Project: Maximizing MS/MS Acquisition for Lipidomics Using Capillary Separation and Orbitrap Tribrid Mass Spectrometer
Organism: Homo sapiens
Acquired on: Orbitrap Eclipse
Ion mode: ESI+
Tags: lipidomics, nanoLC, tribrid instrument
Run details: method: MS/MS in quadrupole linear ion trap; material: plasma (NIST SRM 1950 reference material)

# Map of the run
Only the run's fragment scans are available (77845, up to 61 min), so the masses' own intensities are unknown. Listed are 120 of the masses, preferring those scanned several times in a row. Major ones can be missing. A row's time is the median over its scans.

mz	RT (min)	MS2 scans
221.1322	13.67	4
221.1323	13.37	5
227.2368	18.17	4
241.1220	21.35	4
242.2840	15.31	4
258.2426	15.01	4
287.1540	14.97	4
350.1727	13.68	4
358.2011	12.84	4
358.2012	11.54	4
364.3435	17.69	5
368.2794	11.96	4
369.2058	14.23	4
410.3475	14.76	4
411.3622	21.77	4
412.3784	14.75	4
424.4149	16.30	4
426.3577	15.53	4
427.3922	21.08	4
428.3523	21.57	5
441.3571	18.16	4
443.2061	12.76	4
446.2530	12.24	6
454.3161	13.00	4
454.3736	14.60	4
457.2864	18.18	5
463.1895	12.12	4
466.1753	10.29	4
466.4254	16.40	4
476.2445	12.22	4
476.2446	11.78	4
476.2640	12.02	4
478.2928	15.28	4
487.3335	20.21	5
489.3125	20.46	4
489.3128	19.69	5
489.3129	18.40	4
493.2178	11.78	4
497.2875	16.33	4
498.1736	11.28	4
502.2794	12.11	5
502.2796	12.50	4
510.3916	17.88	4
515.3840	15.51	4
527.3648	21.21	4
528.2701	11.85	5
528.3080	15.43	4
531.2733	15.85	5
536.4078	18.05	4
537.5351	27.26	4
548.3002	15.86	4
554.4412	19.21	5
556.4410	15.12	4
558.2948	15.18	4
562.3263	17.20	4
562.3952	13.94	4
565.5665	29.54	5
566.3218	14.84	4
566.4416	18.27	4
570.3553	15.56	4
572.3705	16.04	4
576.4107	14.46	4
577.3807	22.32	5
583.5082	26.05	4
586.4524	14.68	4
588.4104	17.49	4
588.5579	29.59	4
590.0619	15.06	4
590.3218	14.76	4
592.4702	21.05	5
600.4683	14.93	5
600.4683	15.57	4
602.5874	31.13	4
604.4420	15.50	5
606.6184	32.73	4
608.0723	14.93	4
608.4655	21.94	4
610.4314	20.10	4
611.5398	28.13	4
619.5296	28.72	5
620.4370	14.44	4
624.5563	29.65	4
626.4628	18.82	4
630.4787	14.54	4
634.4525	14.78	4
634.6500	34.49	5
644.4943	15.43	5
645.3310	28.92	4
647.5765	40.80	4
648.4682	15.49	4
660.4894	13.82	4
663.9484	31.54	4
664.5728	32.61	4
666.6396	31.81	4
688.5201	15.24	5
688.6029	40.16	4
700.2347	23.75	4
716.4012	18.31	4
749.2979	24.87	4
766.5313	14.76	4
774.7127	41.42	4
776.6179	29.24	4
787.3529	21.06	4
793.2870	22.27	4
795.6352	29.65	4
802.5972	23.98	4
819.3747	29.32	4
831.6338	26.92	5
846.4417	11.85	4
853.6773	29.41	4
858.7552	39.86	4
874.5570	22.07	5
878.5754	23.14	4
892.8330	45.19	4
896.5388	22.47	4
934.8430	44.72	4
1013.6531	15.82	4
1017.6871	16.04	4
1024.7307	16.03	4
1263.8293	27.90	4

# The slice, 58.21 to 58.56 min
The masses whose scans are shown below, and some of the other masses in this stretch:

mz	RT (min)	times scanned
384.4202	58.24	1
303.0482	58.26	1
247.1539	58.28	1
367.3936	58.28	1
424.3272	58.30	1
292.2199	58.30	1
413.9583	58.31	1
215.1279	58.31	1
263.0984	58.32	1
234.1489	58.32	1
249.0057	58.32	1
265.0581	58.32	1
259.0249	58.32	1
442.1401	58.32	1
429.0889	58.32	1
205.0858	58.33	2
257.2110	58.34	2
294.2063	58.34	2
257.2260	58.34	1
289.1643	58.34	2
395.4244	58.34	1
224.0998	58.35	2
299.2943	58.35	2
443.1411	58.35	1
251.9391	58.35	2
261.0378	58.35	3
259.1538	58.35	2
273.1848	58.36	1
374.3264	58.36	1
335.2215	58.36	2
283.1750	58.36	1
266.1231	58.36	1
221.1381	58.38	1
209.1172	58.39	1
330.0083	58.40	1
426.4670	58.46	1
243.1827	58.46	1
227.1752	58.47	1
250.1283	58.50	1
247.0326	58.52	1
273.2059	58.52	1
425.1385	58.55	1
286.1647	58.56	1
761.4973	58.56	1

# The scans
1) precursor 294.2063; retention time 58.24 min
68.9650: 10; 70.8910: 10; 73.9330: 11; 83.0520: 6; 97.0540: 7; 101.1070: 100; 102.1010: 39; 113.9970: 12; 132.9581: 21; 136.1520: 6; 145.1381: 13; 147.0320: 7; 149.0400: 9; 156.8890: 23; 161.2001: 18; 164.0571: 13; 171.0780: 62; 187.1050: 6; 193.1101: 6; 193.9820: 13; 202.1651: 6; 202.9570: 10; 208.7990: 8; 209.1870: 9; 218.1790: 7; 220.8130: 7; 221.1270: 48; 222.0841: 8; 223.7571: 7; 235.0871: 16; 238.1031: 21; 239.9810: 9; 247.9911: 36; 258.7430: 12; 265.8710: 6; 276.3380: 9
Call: Ion formula probably C17H28NO3+. Some main peaks are unassigned, so the spectrum may be mixed.

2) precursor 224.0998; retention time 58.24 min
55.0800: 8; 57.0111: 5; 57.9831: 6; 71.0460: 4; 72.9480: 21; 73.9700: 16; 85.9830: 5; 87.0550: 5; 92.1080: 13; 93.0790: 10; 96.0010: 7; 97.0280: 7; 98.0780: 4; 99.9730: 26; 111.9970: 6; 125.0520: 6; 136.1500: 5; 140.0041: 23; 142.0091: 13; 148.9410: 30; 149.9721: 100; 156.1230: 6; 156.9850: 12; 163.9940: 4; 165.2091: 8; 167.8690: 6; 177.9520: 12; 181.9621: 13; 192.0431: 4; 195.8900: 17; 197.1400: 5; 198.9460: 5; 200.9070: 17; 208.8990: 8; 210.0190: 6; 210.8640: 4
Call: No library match. No confident formula.

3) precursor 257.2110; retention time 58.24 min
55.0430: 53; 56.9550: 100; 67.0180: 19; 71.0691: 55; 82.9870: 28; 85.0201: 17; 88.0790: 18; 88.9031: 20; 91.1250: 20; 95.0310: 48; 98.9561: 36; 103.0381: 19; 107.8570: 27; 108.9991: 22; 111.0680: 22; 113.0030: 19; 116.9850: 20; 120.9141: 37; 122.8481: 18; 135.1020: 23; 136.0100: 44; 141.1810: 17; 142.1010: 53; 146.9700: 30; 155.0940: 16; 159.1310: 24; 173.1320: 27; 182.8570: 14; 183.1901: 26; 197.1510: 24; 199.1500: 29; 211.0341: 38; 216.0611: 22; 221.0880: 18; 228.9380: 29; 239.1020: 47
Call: Ion formula probably C15H29O3+. Some main peaks are unassigned, so the spectrum may be mixed.

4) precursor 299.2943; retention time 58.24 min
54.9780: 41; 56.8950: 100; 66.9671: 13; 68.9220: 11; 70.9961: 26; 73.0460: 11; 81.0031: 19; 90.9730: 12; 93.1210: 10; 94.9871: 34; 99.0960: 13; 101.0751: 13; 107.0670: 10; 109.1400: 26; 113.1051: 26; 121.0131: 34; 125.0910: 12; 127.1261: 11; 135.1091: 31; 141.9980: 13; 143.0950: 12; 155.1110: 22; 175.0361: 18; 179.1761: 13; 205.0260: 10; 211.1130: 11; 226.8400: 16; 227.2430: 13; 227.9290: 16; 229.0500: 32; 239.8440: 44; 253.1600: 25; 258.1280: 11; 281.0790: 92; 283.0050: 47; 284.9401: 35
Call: Ion formula probably C19H39O2+.

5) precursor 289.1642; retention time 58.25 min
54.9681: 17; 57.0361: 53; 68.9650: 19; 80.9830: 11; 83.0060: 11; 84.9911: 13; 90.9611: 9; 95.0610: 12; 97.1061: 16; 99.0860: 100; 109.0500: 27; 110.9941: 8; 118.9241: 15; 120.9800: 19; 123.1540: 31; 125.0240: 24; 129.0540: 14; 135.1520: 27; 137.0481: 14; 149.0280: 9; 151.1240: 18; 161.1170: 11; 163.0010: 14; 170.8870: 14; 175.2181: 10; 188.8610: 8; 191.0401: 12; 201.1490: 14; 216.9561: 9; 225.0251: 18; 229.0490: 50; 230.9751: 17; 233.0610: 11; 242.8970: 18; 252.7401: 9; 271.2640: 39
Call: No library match. No confident formula.

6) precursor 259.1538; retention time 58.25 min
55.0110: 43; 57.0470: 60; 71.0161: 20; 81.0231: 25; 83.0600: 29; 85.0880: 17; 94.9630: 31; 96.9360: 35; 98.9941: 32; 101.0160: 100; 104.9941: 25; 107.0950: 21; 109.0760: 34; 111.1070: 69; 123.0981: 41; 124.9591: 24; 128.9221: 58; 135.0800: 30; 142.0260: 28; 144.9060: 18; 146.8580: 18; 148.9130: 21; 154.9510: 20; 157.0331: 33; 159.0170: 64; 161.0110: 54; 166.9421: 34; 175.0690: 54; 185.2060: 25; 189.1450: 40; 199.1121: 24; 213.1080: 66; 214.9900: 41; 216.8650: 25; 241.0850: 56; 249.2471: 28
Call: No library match. No confident formula.

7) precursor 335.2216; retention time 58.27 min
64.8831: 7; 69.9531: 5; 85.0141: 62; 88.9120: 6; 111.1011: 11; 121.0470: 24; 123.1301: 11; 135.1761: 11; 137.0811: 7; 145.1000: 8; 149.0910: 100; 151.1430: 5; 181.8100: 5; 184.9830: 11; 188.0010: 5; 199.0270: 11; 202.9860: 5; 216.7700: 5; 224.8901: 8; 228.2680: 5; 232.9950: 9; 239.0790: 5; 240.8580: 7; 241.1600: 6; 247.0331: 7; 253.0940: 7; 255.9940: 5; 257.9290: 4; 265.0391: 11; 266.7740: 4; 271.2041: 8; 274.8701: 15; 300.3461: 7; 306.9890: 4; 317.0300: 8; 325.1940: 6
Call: Ion formula probably C20H31O4+.

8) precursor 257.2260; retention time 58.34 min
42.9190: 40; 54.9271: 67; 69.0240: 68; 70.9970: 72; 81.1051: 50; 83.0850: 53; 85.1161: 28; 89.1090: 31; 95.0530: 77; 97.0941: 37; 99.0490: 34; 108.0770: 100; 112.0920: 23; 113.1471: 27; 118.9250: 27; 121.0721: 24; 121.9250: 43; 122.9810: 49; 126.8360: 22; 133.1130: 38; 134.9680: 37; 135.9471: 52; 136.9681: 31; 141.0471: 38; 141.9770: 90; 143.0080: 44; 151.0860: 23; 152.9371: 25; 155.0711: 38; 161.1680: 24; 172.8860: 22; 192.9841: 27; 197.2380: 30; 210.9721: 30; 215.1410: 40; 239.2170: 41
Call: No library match. No confident formula.

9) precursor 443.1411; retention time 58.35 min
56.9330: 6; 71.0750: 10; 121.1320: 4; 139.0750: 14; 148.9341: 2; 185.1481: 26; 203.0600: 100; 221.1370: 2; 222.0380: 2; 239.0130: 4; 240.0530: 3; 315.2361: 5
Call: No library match. Tentative formulas, best first: C17H23N4O10+ 0.14.

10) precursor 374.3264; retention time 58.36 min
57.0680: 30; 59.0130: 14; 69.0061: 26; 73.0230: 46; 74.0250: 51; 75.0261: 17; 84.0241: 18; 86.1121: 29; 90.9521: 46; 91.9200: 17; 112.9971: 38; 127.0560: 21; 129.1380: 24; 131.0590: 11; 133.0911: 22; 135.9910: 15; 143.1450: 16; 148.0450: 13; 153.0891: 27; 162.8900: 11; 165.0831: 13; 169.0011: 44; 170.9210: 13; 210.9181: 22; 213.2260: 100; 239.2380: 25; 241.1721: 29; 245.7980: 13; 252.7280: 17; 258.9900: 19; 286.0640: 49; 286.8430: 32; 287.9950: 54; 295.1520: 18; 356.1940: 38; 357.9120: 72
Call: Ion formula probably C21H44NO4+. Some main peaks are unassigned, so the spectrum may be mixed.

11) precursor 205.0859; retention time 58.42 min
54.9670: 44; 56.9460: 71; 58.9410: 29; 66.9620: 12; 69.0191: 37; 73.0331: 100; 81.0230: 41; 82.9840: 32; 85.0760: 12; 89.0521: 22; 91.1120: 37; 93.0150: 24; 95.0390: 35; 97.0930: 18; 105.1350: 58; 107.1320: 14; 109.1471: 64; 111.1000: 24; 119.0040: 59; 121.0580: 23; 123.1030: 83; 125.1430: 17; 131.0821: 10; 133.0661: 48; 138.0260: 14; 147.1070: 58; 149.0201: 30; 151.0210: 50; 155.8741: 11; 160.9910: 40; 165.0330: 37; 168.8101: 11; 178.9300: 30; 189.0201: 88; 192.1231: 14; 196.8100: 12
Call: Ion formula probably C12H13O3+. Some main peaks are unassigned, so the spectrum may be mixed.

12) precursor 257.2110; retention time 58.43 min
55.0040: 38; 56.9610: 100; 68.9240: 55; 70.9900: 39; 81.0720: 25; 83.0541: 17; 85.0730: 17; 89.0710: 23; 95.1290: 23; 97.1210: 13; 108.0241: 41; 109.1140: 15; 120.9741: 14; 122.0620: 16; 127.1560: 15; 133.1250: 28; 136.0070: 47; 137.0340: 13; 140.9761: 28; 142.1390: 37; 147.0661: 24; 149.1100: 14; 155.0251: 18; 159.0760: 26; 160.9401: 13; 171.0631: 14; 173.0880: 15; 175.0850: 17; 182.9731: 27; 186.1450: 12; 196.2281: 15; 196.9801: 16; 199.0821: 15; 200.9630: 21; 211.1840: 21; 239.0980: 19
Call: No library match. No confident formula.

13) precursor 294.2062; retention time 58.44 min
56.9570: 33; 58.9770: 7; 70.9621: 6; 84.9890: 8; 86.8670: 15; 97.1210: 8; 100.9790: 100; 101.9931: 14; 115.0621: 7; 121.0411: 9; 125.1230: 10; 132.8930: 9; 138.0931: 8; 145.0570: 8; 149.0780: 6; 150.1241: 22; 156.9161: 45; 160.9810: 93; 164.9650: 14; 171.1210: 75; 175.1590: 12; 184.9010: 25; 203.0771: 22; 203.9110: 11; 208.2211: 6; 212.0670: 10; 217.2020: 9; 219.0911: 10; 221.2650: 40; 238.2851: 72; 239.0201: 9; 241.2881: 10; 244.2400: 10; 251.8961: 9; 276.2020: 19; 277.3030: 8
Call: Ion formula probably C17H28NO3+. Some main peaks are unassigned, so the spectrum may be mixed.

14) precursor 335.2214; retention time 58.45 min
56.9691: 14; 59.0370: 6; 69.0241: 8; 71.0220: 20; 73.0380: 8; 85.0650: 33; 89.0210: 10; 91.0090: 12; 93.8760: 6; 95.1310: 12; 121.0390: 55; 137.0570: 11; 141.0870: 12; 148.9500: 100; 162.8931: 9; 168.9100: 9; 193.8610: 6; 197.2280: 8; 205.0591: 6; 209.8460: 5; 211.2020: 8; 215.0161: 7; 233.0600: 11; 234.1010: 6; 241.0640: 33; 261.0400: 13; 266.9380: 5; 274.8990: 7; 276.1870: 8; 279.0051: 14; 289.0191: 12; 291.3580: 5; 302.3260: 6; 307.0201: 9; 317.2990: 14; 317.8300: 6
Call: Ion formula probably C20H31O4+.

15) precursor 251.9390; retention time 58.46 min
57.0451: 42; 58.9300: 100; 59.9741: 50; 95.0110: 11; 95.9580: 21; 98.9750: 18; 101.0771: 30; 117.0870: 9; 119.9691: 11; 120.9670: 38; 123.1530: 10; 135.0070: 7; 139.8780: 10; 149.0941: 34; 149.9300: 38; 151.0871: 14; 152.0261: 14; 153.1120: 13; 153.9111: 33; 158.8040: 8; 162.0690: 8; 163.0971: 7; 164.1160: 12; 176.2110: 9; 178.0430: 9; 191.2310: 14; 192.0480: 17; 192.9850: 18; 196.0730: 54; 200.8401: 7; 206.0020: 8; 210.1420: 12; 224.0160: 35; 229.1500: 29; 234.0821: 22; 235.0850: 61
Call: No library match. No confident formula.

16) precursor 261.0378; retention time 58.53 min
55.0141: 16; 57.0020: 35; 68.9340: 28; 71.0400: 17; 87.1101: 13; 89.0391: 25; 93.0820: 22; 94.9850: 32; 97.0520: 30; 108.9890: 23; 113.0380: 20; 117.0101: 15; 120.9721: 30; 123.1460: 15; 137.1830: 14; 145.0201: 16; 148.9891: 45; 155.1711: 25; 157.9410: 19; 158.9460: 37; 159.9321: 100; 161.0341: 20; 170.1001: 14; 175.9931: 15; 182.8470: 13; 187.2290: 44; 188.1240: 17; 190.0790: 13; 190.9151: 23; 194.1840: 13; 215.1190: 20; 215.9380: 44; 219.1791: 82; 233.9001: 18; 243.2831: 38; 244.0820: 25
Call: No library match. No confident formula.

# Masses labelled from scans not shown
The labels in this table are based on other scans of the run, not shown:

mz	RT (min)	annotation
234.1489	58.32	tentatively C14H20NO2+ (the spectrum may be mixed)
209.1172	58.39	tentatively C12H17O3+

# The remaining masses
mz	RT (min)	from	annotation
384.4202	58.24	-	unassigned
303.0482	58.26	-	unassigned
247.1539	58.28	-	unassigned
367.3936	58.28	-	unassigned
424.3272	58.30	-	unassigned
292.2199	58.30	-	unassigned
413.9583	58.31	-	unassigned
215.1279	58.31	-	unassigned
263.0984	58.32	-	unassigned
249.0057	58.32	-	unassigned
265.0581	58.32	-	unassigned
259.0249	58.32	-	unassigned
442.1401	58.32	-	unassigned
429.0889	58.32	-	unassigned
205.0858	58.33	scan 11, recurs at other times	tentatively C12H13O3+ (the spectrum may be mixed) (perhaps background, or a peak's tail)
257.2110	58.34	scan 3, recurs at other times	tentatively C15H29O3+ (the spectrum may be mixed) (perhaps background, or a peak's tail)
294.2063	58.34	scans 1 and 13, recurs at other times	tentatively C17H28NO3+ (the spectrum may be mixed) (perhaps background, or a peak's tail)
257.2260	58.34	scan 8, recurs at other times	unassigned (perhaps background, or a peak's tail)
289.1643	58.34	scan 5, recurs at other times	unassigned (perhaps background, or a peak's tail)
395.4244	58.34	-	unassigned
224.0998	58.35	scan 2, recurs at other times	unassigned (perhaps background, or a peak's tail)
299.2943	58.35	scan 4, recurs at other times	tentatively C19H39O2+ (perhaps background, or a peak's tail)
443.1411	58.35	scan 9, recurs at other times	unassigned (perhaps background, or a peak's tail)
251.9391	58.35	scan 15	unassigned
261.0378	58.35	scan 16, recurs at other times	unassigned (perhaps background, or a peak's tail)
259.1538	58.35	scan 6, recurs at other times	unassigned (perhaps background, or a peak's tail)
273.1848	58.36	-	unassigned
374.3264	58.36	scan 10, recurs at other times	tentatively C21H44NO4+ (the spectrum may be mixed) (perhaps background, or a peak's tail)
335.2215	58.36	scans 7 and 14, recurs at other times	tentatively C20H31O4+ (perhaps background, or a peak's tail)
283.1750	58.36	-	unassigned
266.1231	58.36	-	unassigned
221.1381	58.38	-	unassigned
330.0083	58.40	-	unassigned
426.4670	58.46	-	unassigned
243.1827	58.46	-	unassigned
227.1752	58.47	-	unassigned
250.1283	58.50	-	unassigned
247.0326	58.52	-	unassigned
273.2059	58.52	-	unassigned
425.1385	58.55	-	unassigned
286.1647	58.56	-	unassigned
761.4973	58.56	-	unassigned